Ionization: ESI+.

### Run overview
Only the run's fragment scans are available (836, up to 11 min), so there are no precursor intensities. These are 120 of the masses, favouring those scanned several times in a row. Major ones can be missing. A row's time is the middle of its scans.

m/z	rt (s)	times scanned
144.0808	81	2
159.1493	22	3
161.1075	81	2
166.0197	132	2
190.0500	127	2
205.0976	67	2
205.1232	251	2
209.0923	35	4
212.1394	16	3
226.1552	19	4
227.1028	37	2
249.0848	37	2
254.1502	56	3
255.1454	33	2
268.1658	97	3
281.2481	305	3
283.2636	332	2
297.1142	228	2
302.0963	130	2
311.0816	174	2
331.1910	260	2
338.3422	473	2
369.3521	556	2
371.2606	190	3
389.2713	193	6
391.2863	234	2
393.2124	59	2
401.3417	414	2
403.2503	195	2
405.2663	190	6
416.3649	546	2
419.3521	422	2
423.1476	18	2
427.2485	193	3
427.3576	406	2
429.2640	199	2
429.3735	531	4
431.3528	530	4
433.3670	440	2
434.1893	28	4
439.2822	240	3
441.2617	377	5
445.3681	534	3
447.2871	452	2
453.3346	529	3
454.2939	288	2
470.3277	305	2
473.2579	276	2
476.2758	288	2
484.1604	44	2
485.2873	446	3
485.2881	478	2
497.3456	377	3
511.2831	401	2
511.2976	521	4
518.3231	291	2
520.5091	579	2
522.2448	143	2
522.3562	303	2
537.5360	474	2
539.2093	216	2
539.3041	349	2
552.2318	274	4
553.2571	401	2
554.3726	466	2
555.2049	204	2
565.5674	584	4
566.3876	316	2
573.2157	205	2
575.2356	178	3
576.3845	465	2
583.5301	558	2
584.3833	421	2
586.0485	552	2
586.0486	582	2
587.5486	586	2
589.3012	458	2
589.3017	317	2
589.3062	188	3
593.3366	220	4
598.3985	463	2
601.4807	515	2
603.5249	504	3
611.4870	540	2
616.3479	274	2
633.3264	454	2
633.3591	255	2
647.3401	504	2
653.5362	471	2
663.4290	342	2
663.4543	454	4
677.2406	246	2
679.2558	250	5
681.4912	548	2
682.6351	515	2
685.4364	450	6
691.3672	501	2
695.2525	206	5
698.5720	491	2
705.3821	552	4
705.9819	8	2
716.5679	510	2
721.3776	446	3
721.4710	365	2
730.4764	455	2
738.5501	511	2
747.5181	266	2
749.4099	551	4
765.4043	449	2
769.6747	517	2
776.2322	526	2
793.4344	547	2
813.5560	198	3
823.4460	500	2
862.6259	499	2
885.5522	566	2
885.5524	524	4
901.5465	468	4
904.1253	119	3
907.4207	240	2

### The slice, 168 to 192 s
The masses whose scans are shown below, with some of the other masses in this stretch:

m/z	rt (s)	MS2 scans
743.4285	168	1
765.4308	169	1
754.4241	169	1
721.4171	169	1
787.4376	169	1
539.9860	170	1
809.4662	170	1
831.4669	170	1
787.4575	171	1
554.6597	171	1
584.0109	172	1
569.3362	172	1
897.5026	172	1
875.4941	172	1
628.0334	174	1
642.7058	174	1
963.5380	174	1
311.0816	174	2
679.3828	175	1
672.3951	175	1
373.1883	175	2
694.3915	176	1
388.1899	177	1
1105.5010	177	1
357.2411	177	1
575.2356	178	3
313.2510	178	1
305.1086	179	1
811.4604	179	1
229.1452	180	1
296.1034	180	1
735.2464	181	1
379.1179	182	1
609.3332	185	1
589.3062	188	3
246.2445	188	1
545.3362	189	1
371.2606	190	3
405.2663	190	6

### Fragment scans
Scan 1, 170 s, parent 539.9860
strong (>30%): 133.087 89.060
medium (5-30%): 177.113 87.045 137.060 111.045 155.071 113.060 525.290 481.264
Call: Fragments with one fitting formula: 155.071 C8H11O3+, 133.087 C6H13O3+, 113.060 C6H9O2+, 111.045 C6H7O2+, 89.060 C4H9O2+, 87.045 C4H7O2+. Often a marker: 133.087 (polyethylene glycol unit), 89.060 (polyethylene glycol unit); isomers are possible.

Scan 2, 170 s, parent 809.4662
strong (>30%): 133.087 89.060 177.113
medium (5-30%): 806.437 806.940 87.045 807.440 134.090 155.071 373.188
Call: Fragments with one fitting formula: 155.071 C8H11O3+, 133.087 C6H13O3+, 89.060 C4H9O2+, 87.045 C4H7O2+. Often a marker: 133.087 (polyethylene glycol unit), 89.060 (polyethylene glycol unit); isomers are possible.

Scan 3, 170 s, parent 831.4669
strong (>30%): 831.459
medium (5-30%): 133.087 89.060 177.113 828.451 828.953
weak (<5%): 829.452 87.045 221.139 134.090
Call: Fragments with one fitting formula: 133.087 C6H13O3+, 89.060 C4H9O2+, 87.045 C4H7O2+. Often a marker: 133.087 (polyethylene glycol unit), 89.060 (polyethylene glycol unit); isomers are possible.

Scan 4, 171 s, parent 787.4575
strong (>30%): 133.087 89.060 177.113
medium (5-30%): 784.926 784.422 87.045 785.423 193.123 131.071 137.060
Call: Fragments with one fitting formula: 133.087 C6H13O3+, 131.071 C6H11O3+, 89.060 C4H9O2+, 87.045 C4H7O2+. Often a marker: 133.087 (polyethylene glycol unit), 89.060 (polyethylene glycol unit); isomers are possible.

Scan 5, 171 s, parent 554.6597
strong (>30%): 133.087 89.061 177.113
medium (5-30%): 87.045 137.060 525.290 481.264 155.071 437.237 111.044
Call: Fragments with one fitting formula: 155.071 C8H11O3+, 133.087 C6H13O3+, 89.061 C4H9O2+, 87.045 C4H7O2+. Often a marker: 133.087 (polyethylene glycol unit), 89.061 (polyethylene glycol unit); isomers are possible.

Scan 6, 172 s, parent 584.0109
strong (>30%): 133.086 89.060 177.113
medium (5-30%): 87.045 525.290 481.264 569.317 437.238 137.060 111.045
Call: Fragments with one fitting formula: 111.045 C6H7O2+, 89.060 C4H9O2+, 87.045 C4H7O2+. Often a marker: 89.060 (polyethylene glycol unit); isomers are possible.

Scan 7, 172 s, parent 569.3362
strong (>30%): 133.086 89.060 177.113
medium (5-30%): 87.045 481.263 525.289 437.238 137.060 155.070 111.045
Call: Fragments with one fitting formula: 111.045 C6H7O2+, 89.060 C4H9O2+, 87.045 C4H7O2+. Often a marker: 89.060 (polyethylene glycol unit); isomers are possible.

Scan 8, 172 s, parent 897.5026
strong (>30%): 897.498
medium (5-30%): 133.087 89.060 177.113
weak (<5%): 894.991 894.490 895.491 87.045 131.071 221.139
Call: Fragments with one fitting formula: 133.087 C6H13O3+, 131.071 C6H11O3+, 89.060 C4H9O2+, 87.045 C4H7O2+. Often a marker: 133.087 (polyethylene glycol unit), 89.060 (polyethylene glycol unit); isomers are possible.

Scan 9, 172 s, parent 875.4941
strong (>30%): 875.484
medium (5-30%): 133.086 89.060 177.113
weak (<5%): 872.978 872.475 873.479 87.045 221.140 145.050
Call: Fragments with one fitting formula: 89.060 C4H9O2+, 87.045 C4H7O2+. Often a marker: 89.060 (polyethylene glycol unit); isomers are possible.

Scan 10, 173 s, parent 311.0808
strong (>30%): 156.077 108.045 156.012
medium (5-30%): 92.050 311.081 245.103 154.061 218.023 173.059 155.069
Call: Composition C12H15N4O4S+; not identified further. (p = 1.00).
Peaks:
- 311.081 C12H15N4O4S+ precursor
- 245.103 C12H13N4O2+
- 218.023 C6H8N3O4S+
- 156.077 C6H10N3O2+
- 156.012 C6H6NO2S+
- 154.061 C6H8N3O2+
- 108.045 C6H6NO+
- 92.050 C6H6N+

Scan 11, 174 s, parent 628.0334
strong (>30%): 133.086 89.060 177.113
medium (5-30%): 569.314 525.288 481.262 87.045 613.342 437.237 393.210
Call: Fragments with one fitting formula: 89.060 C4H9O2+, 87.045 C4H7O2+. Often a marker: 89.060 (polyethylene glycol unit); isomers are possible.

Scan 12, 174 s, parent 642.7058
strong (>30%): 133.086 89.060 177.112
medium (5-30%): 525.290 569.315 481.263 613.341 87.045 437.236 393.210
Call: Fragments with one fitting formula: 89.060 C4H9O2+, 87.045 C4H7O2+. Often a marker: 89.060 (polyethylene glycol unit); isomers are possible.

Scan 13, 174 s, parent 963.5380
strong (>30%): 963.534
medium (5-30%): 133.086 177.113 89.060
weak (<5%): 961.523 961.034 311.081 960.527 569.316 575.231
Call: Fragments with one fitting formula: 89.060 C4H9O2+. Often a marker: 89.060 (polyethylene glycol unit); isomers are possible.

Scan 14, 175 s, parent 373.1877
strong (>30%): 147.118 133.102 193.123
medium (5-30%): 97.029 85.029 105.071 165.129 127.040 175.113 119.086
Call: Composition C18H29O8+; not identified further. (p = 0.97).
Peaks:
- 193.123 C12H17O2+
- 175.113 C12H15O+
- 165.129 C11H17O+
- 147.118 C11H15+
- 133.102 C10H13+
- 127.040 C6H7O3+
- 119.086 C9H11+
- 105.071 C8H9+
- 97.029 C5H5O2+
- 85.029 C4H5O2+

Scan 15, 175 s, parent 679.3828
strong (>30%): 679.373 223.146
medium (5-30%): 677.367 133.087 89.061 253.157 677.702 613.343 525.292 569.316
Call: Fragments with one fitting formula: 133.087 C6H13O3+, 89.061 C4H9O2+. Often a marker: 133.087 (polyethylene glycol unit), 89.061 (polyethylene glycol unit); isomers are possible.

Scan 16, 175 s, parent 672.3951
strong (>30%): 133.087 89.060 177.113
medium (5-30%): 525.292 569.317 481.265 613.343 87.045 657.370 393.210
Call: Candidate ion formulas, none certain: C34H58NO12+ 0.16. Fragments with one fitting formula: 133.087 C6H13O3+, 89.060 C4H9O2+, 87.045 C4H7O2+. Often a marker: 133.087 (polyethylene glycol unit), 89.060 (polyethylene glycol unit); isomers are possible.

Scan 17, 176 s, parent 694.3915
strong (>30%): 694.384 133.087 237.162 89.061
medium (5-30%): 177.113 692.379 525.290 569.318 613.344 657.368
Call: Candidate ion formulas, none certain: C31H62NNaO12P+ 0.09. Fragments with one fitting formula: 133.087 C6H13O3+, 89.061 C4H9O2+. Often a marker: 133.087 (polyethylene glycol unit), 89.061 (polyethylene glycol unit); isomers are possible.

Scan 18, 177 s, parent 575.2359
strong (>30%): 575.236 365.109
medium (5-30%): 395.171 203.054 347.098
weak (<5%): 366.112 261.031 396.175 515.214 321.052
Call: Tentative composition C24H40NaO14+. (p = 0.72).
Peaks:
- 575.236 C24H40NaO14+ precursor
- 365.109 C14H21O11+
- 347.098 C14H19O10+

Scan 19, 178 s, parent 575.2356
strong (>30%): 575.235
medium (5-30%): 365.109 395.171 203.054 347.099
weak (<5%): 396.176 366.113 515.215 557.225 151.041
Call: Likely formula C24H40O14 ([M+Na]+, ion C24H40NaO14+). (p = 0.71).
Peaks:
- 575.235 C24H40NaO14+ precursor
- 515.215 C24H35O12+
- 395.171 C18H28NaO8+
- 365.109 C14H21O11+
- 347.099 C14H19O10+
- 203.054 C6H12NaO6+

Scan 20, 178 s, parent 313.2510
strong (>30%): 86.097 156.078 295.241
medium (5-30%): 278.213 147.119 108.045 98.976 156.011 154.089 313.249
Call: Mass differences fit H2O to 295.241, H2O + NH3 to 278.213. Fragments with one fitting formula: 86.097 C5H12N+. Often a marker: 86.097 (leucine or isoleucine immonium); isomers are possible.

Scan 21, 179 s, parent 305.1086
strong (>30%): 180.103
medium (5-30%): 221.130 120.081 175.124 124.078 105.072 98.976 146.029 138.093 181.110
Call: Fragments with one fitting formula: 120.081 C8H10N+.

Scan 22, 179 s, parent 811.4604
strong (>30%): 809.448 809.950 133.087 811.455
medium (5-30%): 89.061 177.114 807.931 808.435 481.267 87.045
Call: Fragments with one fitting formula: 133.087 C6H13O3+, 87.045 C4H7O2+. Often a marker: 133.087 (polyethylene glycol unit); isomers are possible.

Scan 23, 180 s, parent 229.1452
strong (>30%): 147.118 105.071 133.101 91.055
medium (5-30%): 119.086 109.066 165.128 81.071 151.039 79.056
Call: Likely formula C12H20O4 ([M+H]+, ion C12H21O4+). (p = 0.88).
Peaks:
- 165.128 C11H17O+
- 147.118 C11H15+
- 133.101 C10H13+
- 119.086 C9H11+
- 105.071 C8H9+
- 91.055 C7H7+
- 81.071 C6H9+

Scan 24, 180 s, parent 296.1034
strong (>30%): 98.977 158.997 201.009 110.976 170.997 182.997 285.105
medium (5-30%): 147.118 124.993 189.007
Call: Unknown.

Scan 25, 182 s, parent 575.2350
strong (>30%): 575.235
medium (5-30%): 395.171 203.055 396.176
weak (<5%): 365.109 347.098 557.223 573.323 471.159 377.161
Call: Likely formula C24H40O14 ([M+Na]+, ion C24H40NaO14+). (p = 0.71).
Peaks:
- 575.235 C24H40NaO14+ precursor
- 557.223 C24H38NaO13+
- 395.171 C18H28NaO8+
- 365.109 C14H21O11+
- 347.098 C14H19O10+
- 203.055 C8H11O6+

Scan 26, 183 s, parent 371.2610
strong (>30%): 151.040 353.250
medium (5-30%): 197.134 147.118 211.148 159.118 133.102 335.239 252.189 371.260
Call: Tentative composition C24H35O3+. (p = 0.80).
Peaks:
- 371.260 C24H35O3+ precursor
- 353.250 C24H33O2+
- 335.239 C24H31O+
- 252.189 C19H24+•
- 211.148 C16H19+
- 197.134 C15H17+
- 159.118 C12H15+
- 151.040 C8H7O3+
- 147.118 C11H15+
- 133.102 C10H13+

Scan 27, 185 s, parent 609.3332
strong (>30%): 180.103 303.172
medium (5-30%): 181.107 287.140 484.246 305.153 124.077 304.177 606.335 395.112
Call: Likely formula C33H44N4O7 ([M+H]+, ion C33H45N4O7+). (p = 0.92). Likely class: Tetrapyrroles and derivatives.
Candidates for C33H44N4O7 [M+H]+, with the chance of each:
- CCC1=C(C)C(Cc2[nH]c(Cc3[nH]c(CC4NC(=O)C(C)=C4CCO)c(C)c3CCC(=O)O)c(CCC(=O)O)c2C)NC1=O, p=15%
- other, p=85%
Peaks:
- 305.153 C21H21O2+
- 303.172 C17H23N2O3+
- 287.140 C16H19N2O3+
- 180.103 C10H14NO2+

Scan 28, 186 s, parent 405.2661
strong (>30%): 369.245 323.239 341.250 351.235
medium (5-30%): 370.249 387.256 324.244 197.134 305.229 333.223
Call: [M+H]+ of C24H36O5. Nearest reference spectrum 3a-7,12-diketo-cholanic-acid, CC(CCC(=O)O)C1CCC2C3C(=O)CC4CC(O)CCC4(C)C3CC(=O)C12C; the fit is partial, so an isomer is as likely.
Peaks:
- 369.245 C24H33O3+
- 341.250 C23H33O2+
- 333.223 C24H29O+
- 323.239 C23H31O+
- 197.134 C15H17+

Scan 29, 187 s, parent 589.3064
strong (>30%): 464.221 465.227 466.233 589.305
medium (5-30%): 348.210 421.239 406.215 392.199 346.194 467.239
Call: Likely formula C33H40N4O6 ([M+H]+, ion C33H41N4O6+). (p = 0.87).
Candidates for C33H40N4O6 [M+H]+, with the chance of each:
- CC=C1C(=CC2=NC(=Cc3[nH]c(CC4NC(=O)C(CC)=C4C)c(C)c3CCC(=O)O)C(CCC(=O)O)=C2C)NC(=O)C1C (in silico), p=13%
- other, p=87%
Peaks:
- 589.305 C33H41N4O6+ precursor
- 465.227 C28H33O6+
- 348.210 C24H28O2+•

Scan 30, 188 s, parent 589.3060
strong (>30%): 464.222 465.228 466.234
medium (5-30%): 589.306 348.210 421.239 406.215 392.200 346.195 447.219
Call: Likely formula C33H40N4O6 ([M+H]+, ion C33H41N4O6+). (p = 0.87).
Candidates for C33H40N4O6 [M+H]+, with the chance of each:
- CC=C1C(=CC2=NC(=Cc3[nH]c(CC4NC(=O)C(CC)=C4C)c(C)c3CCC(=O)O)C(CCC(=O)O)=C2C)NC(=O)C1C (in silico), p=13%
- other, p=87%
Peaks:
- 589.306 C33H41N4O6+ precursor
- 465.228 C28H33O6+
- 447.219 C28H31O5+
- 348.210 C24H28O2+•
- 346.195 C24H26O2+•

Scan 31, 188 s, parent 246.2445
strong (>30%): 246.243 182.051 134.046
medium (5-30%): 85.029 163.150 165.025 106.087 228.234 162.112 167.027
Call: Composition C14H32NO2+; not identified further. This scan alone may not settle the call. Some main peaks are unassigned, so the spectrum may be mixed.

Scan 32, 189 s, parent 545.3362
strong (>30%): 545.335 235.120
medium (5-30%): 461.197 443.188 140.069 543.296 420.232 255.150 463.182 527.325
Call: Mass differences fit H2O to 527.325.

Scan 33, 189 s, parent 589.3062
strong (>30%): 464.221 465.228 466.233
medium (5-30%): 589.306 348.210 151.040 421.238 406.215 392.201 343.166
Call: Likely formula C33H40N4O6 ([M+H]+, ion C33H41N4O6+). (p = 0.85).
Candidates for C33H40N4O6 [M+H]+, with the chance of each:
- CC=C1C(=CC2=NC(=Cc3[nH]c(CC4NC(=O)C(CC)=C4C)c(C)c3CCC(=O)O)C(CCC(=O)O)=C2C)NC(=O)C1C (in silico), p=13%
- other, p=87%
Peaks:
- 589.306 C33H41N4O6+ precursor
- 465.228 C28H33O6+
- 392.201 C28H26NO+
- 348.210 C24H28O2+•
- 343.166 C19H23N2O4+
- 151.040 C8H7O3+

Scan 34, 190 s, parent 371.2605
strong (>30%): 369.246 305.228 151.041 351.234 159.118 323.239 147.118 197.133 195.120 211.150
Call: Tentative composition C24H35O3+. (p = 0.89).
Peaks:
- 323.239 C23H31O+
- 305.228 C23H29+
- 197.133 C15H17+
- 159.118 C12H15+
- 147.118 C11H15+

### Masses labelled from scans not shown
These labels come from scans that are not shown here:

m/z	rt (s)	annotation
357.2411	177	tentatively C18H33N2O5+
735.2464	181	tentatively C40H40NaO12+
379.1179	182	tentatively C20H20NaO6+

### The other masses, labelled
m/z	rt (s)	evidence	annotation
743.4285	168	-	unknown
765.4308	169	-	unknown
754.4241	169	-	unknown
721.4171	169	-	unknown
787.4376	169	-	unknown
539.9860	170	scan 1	unknown
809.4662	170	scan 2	unknown
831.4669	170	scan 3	unknown
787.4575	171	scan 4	unknown
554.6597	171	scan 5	unknown
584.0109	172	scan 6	unknown
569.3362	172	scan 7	unknown
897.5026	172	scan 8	unknown
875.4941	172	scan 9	unknown
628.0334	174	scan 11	unknown
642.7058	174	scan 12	unknown
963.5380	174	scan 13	unknown
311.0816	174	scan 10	C12H15N4O4S+
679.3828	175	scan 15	unknown
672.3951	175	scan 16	unknown
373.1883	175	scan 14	C18H29O8+
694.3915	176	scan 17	unknown
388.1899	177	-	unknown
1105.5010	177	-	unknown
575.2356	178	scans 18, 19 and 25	probably C24H40O14 [M+Na]+
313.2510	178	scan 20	unknown
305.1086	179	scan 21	unknown
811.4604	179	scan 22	unknown
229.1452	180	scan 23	probably C12H20O4 [M+H]+
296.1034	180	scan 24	unknown
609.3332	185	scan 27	probably C33H44N4O7 [M+H]+
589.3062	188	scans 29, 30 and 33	probably C33H40N4O6 [M+H]+
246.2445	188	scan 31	probably C14H32NO2+ (the spectrum may be mixed)
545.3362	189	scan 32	unknown
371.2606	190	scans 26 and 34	tentatively C24H35O3+
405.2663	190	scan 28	tentatively 3a-7,12-diketo-cholanic-acid or an isomer, C24H36O5 [M+H]+